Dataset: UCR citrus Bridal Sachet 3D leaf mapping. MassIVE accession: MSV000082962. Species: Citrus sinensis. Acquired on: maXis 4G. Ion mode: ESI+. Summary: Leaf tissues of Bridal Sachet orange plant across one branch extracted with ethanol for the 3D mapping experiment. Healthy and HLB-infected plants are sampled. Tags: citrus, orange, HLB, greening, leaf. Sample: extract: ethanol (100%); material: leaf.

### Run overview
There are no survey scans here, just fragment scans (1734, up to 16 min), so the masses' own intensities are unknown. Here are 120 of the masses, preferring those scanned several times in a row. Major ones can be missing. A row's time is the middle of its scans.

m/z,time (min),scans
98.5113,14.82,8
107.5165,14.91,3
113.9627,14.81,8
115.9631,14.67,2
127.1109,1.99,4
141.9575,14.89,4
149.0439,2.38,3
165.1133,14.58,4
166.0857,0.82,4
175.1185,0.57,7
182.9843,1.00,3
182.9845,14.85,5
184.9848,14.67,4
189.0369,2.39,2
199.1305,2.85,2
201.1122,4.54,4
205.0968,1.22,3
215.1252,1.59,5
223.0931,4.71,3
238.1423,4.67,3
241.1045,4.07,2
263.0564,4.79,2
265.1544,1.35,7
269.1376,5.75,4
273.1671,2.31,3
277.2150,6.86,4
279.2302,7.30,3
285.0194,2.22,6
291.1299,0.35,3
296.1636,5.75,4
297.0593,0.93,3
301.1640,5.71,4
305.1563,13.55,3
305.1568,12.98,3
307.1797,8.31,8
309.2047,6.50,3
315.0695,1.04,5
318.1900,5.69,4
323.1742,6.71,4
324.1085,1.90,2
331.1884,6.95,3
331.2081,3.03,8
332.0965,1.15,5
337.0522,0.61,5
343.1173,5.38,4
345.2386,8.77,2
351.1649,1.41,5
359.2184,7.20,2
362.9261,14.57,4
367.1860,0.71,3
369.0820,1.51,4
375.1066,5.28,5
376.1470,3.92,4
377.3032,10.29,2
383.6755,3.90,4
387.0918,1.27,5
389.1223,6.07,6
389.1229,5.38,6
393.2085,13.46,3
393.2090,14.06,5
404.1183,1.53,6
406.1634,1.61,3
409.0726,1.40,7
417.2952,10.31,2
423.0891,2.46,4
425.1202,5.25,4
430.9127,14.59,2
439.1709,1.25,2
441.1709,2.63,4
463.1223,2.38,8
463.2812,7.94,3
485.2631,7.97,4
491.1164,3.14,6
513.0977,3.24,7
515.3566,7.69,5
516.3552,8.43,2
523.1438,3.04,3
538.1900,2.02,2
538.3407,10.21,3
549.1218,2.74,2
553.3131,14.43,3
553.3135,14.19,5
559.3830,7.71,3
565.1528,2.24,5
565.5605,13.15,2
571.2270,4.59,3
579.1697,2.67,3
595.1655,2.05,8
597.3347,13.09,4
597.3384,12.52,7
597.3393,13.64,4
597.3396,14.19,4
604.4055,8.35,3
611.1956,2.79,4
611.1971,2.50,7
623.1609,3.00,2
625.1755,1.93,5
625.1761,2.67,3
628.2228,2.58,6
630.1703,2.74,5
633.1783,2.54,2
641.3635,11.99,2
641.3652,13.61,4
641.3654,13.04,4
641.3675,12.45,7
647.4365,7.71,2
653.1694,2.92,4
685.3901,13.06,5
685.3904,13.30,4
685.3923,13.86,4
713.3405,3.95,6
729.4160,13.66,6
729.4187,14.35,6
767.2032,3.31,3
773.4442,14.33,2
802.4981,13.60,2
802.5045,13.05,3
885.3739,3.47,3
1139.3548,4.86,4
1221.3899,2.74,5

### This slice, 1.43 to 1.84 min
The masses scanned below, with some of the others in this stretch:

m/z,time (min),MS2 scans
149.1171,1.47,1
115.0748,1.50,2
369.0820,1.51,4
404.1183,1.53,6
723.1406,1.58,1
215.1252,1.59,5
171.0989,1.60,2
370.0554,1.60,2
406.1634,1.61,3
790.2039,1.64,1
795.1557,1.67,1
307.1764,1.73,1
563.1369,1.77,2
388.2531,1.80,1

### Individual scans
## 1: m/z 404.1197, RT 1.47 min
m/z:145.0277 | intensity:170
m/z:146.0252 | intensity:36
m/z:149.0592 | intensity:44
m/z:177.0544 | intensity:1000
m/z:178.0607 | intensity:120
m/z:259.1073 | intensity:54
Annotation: Likely O-Feruloylgalactaric acid, COc1cc(C=CC(=O)OC(C(=O)O)C(O)C(O)C(O)C(=O)O)ccc1O (C16H18O11, [M+NH4]+).
Peak assignments:
  177.0544 C10H9O3+ feruloyl acylium
  149.0592 C9H9O2+ (*C=Cc1ccc(O)c(OC)c1)
  145.0277 C9H5O2+
Possible structures for C16H18O11 [M+NH4]+ (probability):
  O-Feruloylgalactaric acid, COc1cc(C=CC(=O)OC(C(=O)O)C(O)C(O)C(O)C(=O)O)ccc1O, p=79%
  something else, p=21%

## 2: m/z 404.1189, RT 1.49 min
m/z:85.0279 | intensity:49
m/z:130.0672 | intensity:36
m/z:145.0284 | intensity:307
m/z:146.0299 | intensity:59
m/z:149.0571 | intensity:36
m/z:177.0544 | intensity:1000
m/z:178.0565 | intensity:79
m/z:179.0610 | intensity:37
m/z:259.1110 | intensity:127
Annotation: Likely O-Feruloylgalactaric acid, COc1cc(C=CC(=O)OC(C(=O)O)C(O)C(O)C(O)C(=O)O)ccc1O (C16H18O11, [M+NH4]+).
Peak assignments:
  177.0544 C10H9O3+ feruloyl acylium
  145.0284 C9H5O2+
  85.0279 C4H5O2+
Possible structures for C16H18O11 [M+NH4]+ (probability):
  O-Feruloylgalactaric acid, COc1cc(C=CC(=O)OC(C(=O)O)C(O)C(O)C(O)C(=O)O)ccc1O, p=78%
  something else, p=22%

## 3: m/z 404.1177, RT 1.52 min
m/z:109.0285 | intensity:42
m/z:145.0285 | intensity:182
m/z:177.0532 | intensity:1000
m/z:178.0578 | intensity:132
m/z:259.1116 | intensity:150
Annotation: Likely O-Feruloylgalactaric acid, COc1cc(C=CC(=O)OC(C(=O)O)C(O)C(O)C(O)C(=O)O)ccc1O (C16H18O11, [M+NH4]+).
Peak assignments:
  177.0532 C10H9O3+ feruloyl acylium
  145.0285 C9H5O2+
  109.0285 C6H5O2+
Possible structures for C16H18O11 [M+NH4]+ (probability):
  O-Feruloylgalactaric acid, COc1cc(C=CC(=O)OC(C(=O)O)C(O)C(O)C(O)C(=O)O)ccc1O, p=79%
  something else, p=21%

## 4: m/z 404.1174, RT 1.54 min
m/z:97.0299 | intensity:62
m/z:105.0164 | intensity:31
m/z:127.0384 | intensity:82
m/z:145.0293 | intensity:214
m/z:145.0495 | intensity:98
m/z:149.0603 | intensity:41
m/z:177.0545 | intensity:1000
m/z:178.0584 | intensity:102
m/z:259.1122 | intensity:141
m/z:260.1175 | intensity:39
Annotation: Likely O-Feruloylgalactaric acid, COc1cc(C=CC(=O)OC(C(=O)O)C(O)C(O)C(O)C(=O)O)ccc1O (C16H18O11, [M+NH4]+).
Peak assignments:
  177.0545 C10H9O3+ feruloyl acylium
  149.0603 C9H9O2+ (*C=Cc1ccc(O)c(OC)c1)
  145.0495 C6H9O4+
  145.0293 C9H5O2+
  127.0384 C6H7O3+
Possible structures for C16H18O11 [M+NH4]+ (probability):
  O-Feruloylgalactaric acid, COc1cc(C=CC(=O)OC(C(=O)O)C(O)C(O)C(O)C(=O)O)ccc1O, p=77%
  something else, p=23%

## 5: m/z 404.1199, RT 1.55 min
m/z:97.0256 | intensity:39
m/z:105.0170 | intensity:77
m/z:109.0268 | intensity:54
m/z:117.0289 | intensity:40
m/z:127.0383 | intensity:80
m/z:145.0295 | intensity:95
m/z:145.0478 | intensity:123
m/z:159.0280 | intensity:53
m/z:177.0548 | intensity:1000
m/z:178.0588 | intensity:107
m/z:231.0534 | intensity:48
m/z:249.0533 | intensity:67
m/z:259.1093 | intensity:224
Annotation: Likely O-Feruloylgalactaric acid, COc1cc(C=CC(=O)OC(C(=O)O)C(O)C(O)C(O)C(=O)O)ccc1O (C16H18O11, [M+NH4]+).
Peak assignments:
  177.0548 C10H9O3+ feruloyl acylium
  159.0280 C6H7O5+
  145.0478 C6H9O4+
  127.0383 C6H7O3+
  109.0268 C6H5O2+
  105.0170 C3H5O4+
Possible structures for C16H18O11 [M+NH4]+ (probability):
  O-Feruloylgalactaric acid, COc1cc(C=CC(=O)OC(C(=O)O)C(O)C(O)C(O)C(=O)O)ccc1O, p=75%
  something else, p=25%

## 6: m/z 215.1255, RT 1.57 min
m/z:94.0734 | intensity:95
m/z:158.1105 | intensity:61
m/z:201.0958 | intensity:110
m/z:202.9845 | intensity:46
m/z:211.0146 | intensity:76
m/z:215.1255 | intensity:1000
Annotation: Composition C9H20NaO4+; not identified further. Another ion of the same compound would help confirm this.

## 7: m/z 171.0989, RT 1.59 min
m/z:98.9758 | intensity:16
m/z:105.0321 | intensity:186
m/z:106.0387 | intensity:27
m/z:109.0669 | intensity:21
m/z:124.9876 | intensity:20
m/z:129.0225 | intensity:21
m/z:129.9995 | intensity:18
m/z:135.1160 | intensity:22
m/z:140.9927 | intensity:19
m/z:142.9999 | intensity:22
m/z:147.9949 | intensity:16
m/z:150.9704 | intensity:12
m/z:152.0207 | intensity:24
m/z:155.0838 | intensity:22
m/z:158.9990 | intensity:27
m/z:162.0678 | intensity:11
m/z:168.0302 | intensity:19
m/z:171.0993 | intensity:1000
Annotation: Best ion formula, uncertain: C7H16NaO3+. Another ion of the same compound would help confirm this.

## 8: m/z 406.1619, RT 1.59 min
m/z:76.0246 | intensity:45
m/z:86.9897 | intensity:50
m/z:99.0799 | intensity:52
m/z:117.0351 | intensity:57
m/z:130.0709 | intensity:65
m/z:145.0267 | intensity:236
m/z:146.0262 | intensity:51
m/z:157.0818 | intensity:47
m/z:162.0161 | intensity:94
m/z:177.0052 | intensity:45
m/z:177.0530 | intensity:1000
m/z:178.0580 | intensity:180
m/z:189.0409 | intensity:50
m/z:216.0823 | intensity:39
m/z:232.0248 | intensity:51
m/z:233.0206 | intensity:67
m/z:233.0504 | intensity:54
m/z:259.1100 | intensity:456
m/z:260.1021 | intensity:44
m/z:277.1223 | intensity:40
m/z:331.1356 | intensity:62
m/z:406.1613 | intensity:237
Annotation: Best ion formula, uncertain: C24H24NO5+. This scan alone may not settle the call.
Peak assignments:
  406.1613 precursor
  259.1100 C19H15O+
  232.0248 C11H6NO5+
  177.0530 C10H9O3+
  145.0267 C9H5O2+
  99.0799 C6H11O+

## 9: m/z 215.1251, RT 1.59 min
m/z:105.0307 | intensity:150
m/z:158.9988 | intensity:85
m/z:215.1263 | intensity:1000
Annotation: Ion C9H20NaO4+, likely [M+Na]+ of C9H20O4; structure open. Class: Organooxygen compounds. Another ion of the same compound would help confirm this.

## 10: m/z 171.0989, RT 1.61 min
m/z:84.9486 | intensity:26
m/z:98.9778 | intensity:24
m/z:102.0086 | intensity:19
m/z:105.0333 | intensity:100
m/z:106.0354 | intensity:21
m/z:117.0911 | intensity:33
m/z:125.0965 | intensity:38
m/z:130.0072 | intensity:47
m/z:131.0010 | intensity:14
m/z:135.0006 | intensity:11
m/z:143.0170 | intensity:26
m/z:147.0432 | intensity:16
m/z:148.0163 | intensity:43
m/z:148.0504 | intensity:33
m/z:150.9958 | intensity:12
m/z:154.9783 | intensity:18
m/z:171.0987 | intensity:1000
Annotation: Best ion formula, uncertain: C7H16NaO3+. Another ion of the same compound would help confirm this.

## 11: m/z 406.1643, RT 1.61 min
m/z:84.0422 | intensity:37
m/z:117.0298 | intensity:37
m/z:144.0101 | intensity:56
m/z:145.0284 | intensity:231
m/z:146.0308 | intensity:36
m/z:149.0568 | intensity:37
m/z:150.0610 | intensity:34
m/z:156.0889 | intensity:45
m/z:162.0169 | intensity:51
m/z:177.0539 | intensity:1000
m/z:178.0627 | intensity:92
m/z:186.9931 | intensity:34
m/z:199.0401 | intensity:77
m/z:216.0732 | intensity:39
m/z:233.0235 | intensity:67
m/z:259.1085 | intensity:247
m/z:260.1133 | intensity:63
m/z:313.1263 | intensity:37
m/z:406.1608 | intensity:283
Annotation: Best ion formula, uncertain: C24H24NO5+. This scan alone may not settle the call.
Peak assignments:
  406.1608 precursor
  259.1085 C19H15O+
  177.0539 C10H9O3+
  145.0284 C9H5O2+

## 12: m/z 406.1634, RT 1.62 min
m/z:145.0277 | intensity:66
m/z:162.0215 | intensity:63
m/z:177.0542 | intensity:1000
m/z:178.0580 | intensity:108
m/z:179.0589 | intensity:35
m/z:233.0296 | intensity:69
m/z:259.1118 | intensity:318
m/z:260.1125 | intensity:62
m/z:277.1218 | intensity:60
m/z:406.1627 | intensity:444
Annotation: Best ion formula, uncertain: C24H24NO5+. This scan alone may not settle the call.
Peak assignments:
  406.1627 precursor
  277.1218 C19H17O2+
  259.1118 C19H15O+
  177.0542 C10H9O3+
  145.0277 C9H5O2+

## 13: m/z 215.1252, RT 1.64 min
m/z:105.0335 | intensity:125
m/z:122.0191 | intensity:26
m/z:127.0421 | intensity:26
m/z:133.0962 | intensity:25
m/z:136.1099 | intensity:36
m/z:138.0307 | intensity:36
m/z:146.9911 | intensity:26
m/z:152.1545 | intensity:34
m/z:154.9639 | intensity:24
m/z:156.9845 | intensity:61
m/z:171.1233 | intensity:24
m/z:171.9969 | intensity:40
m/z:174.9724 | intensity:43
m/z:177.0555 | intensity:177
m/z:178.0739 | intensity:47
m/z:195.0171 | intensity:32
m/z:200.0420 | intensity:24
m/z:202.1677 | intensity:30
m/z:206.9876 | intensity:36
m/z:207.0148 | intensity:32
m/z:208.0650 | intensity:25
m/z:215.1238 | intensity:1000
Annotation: Composition C9H20NaO4+; not identified further. Another ion of the same compound would help confirm this.

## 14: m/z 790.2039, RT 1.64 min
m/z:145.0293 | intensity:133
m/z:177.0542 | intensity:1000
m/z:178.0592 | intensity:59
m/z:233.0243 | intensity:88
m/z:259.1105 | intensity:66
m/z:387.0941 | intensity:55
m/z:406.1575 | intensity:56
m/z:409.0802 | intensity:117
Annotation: Ion C32H40NO22+, likely [2M+NH4]+ of C16H18O11; structure open. Another ion of the same compound would help confirm this.
Peak assignments:
  409.0802 C11H21O16+
  259.1105 C19H15O+
  177.0542 C10H9O3+
  145.0293 C9H5O2+

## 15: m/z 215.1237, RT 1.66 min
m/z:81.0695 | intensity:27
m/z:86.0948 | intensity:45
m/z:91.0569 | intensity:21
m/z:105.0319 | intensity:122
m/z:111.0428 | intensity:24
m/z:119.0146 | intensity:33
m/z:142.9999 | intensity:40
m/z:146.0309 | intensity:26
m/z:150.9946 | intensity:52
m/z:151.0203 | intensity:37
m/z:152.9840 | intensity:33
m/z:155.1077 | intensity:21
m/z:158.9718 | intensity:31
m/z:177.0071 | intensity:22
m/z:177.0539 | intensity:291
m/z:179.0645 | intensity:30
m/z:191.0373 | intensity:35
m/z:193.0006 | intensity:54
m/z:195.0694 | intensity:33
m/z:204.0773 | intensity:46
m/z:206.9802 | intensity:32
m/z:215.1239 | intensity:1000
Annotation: Fragments with one fitting formula: 86.0948 C5H12N+. Often a marker: 86.0948 (leucine or isoleucine immonium); isomers are possible.

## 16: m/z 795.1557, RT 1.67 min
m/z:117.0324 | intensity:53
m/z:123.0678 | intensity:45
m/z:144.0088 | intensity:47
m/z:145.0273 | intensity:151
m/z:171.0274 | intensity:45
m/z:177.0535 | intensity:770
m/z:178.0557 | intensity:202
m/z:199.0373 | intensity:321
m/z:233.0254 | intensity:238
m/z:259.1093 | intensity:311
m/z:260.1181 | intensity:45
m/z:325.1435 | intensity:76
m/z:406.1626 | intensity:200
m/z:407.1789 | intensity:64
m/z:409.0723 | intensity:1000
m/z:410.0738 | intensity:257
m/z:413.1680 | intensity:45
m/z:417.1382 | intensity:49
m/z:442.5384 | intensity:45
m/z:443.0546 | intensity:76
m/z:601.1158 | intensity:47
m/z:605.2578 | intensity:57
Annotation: Appears at about the same time as scan 14, and the two masses fit one molecule, C16H18O11, as [2M+NH4]+ there and [2M+Na]+ here. Likely O-Feruloylgalactaric acid, COc1cc(C=CC(=O)OC(C(=O)O)C(O)C(O)C(O)C(=O)O)ccc1O (C16H18O11, [2M+Na]+). Class: Organooxygen compounds. Another ion of the same compound would help confirm this.
Peak assignments:
  443.0546 C19H16NaO11+
  413.1680 C25H26NaO4+
  325.1435 C20H21O4+
  233.0254 C6H10NaO8+
  177.0535 C10H9O3+ feruloyl acylium
  145.0273 C9H5O2+
  117.0324 C8H5O+

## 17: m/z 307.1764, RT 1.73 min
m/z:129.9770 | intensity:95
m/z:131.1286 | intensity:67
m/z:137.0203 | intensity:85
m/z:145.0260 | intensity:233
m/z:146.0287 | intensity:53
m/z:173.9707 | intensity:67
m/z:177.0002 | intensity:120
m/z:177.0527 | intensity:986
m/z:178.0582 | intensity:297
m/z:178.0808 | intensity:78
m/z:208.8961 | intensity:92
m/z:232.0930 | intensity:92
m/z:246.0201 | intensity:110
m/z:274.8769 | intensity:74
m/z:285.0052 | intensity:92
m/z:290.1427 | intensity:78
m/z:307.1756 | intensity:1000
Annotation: Ion C15H23N4O3+, likely [M+H]+ of C15H22N4O3; structure open. This scan alone may not settle the call.
Peak assignments:
  307.1756 precursor
  131.1286 C5H15N4+
Possible structures for C15H22N4O3 [M+H]+ (probability):
  Feruloyl agmatine, COc1cc(C=CC(=O)NCCCCNC(=N)N)ccc1O, p=17%
  something else, p=83%

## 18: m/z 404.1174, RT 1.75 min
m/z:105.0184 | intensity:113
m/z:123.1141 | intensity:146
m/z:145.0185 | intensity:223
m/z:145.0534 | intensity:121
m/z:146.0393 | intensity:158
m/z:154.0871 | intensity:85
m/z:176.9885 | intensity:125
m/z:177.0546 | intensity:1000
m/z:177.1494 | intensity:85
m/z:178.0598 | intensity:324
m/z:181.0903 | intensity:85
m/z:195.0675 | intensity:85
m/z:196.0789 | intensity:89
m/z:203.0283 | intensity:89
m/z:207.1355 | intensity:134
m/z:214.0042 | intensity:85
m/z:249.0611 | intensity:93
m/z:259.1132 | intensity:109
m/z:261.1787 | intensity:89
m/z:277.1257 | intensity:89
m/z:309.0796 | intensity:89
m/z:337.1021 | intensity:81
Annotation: Composition C16H22NO11+; not identified further. Another ion of the same compound would help confirm this.
Peak assignments:
  309.0796 C11H17O10+ loss of C5H5NO
  249.0611 C9H13O8+
  207.1355 C13H19O2+
  177.0546 C10H9O3+
  154.0871 C8H12NO2+
  105.0184 C3H5O4+

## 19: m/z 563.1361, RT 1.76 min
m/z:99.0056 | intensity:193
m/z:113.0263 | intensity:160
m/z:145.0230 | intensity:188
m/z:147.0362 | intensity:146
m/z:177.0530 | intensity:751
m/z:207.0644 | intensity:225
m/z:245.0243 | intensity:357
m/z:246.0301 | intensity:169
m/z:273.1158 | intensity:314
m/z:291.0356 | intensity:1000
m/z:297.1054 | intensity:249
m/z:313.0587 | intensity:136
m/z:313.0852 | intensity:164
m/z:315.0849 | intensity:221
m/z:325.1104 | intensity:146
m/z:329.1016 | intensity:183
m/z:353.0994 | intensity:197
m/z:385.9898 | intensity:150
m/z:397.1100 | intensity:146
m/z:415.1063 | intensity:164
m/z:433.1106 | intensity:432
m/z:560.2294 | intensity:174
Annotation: Best ion formula, uncertain: C26H27O14+. This scan alone may not settle the call.
Peak assignments:
  433.1106 C21H21O10+
  397.1100 C18H21O10+
  353.0994 C20H17O6+
  329.1016 C18H17O6+
  315.0849 C17H15O6+
  291.0356 C10H11O10+
  207.0644 C11H11O4+
  177.0530 C10H9O3+

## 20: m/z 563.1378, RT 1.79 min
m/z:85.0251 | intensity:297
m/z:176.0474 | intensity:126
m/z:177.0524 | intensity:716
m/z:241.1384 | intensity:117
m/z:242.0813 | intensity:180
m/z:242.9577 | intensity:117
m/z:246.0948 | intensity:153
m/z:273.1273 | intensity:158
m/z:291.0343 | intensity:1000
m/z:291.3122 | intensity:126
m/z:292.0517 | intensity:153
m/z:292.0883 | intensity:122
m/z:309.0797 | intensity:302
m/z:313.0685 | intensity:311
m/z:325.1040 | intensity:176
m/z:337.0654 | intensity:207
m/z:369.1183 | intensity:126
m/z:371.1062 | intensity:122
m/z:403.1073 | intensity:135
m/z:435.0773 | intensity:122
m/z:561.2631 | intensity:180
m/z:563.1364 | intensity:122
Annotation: Best ion formula, uncertain: C26H27O14+. This scan alone may not settle the call.
Peak assignments:
  563.1364 precursor
  435.0773 C16H19O14+
  369.1183 C17H21O9+
  325.1040 C19H17O5+
  313.0685 C17H13O6+
  309.0797 C11H17O10+
  291.0343 C10H11O10+
  273.1273 C20H17O+
  177.0524 C10H9O3+

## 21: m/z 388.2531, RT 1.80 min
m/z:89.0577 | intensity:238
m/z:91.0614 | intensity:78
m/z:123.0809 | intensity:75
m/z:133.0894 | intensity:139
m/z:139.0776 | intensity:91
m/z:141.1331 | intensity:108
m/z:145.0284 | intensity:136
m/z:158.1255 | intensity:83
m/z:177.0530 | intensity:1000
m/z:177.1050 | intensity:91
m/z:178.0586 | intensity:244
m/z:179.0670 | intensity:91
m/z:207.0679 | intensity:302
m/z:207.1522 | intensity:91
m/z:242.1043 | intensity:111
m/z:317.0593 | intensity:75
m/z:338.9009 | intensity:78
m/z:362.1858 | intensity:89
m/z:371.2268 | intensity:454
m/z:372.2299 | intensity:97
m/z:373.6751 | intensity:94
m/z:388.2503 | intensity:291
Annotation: Likely Octaethylene glycol, OCCOCCOCCOCCOCCOCCOCCOCCO (C16H34O9, [M+NH4]+). Class: Organooxygen compounds. This scan alone may not settle the call.
Peak assignments:
  388.2503 precursor
  371.2268 C16H35O9+ loss of NH3
  177.0530 C10H9O3+
  145.0284 C9H5O2+
  123.0809 C8H11O+
Possible structures for C16H34O9 [M+NH4]+ (probability):
  Octaethylene glycol, OCCOCCOCCOCCOCCOCCOCCOCCO, p=85%
  something else, p=15%

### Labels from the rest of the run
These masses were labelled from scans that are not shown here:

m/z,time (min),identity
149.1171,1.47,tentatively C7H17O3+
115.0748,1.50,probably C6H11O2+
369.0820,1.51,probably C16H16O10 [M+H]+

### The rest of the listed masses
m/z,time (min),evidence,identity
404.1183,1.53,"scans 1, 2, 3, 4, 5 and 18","likely O-Feruloylgalactaric acid, C16H18O11 [M+NH4]+"
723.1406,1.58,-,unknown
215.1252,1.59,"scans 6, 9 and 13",probably C9H20O4 [M+Na]+
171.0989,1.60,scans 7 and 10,tentatively C7H16NaO3+
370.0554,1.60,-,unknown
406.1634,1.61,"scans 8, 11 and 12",tentatively C24H24NO5+
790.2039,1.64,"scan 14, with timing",probably [2M+NH4]+ of the molecule that gives 795.1557 (likely O-Feruloylgalactaric acid)
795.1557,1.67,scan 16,"likely O-Feruloylgalactaric acid, C16H18O11 [2M+Na]+"
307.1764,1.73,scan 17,probably C15H22N4O3 [M+H]+
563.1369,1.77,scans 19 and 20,tentatively C26H27O14+
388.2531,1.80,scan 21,"likely Octaethylene glycol, C16H34O9 [M+NH4]+, usually a lab contaminant"

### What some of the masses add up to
- At 1.67 min, 2 masses probably come from one molecule, likely O-Feruloylgalactaric acid (C16H18O11): 795.1557 [2M+Na]+ and 790.2039 [2M+NH4]+.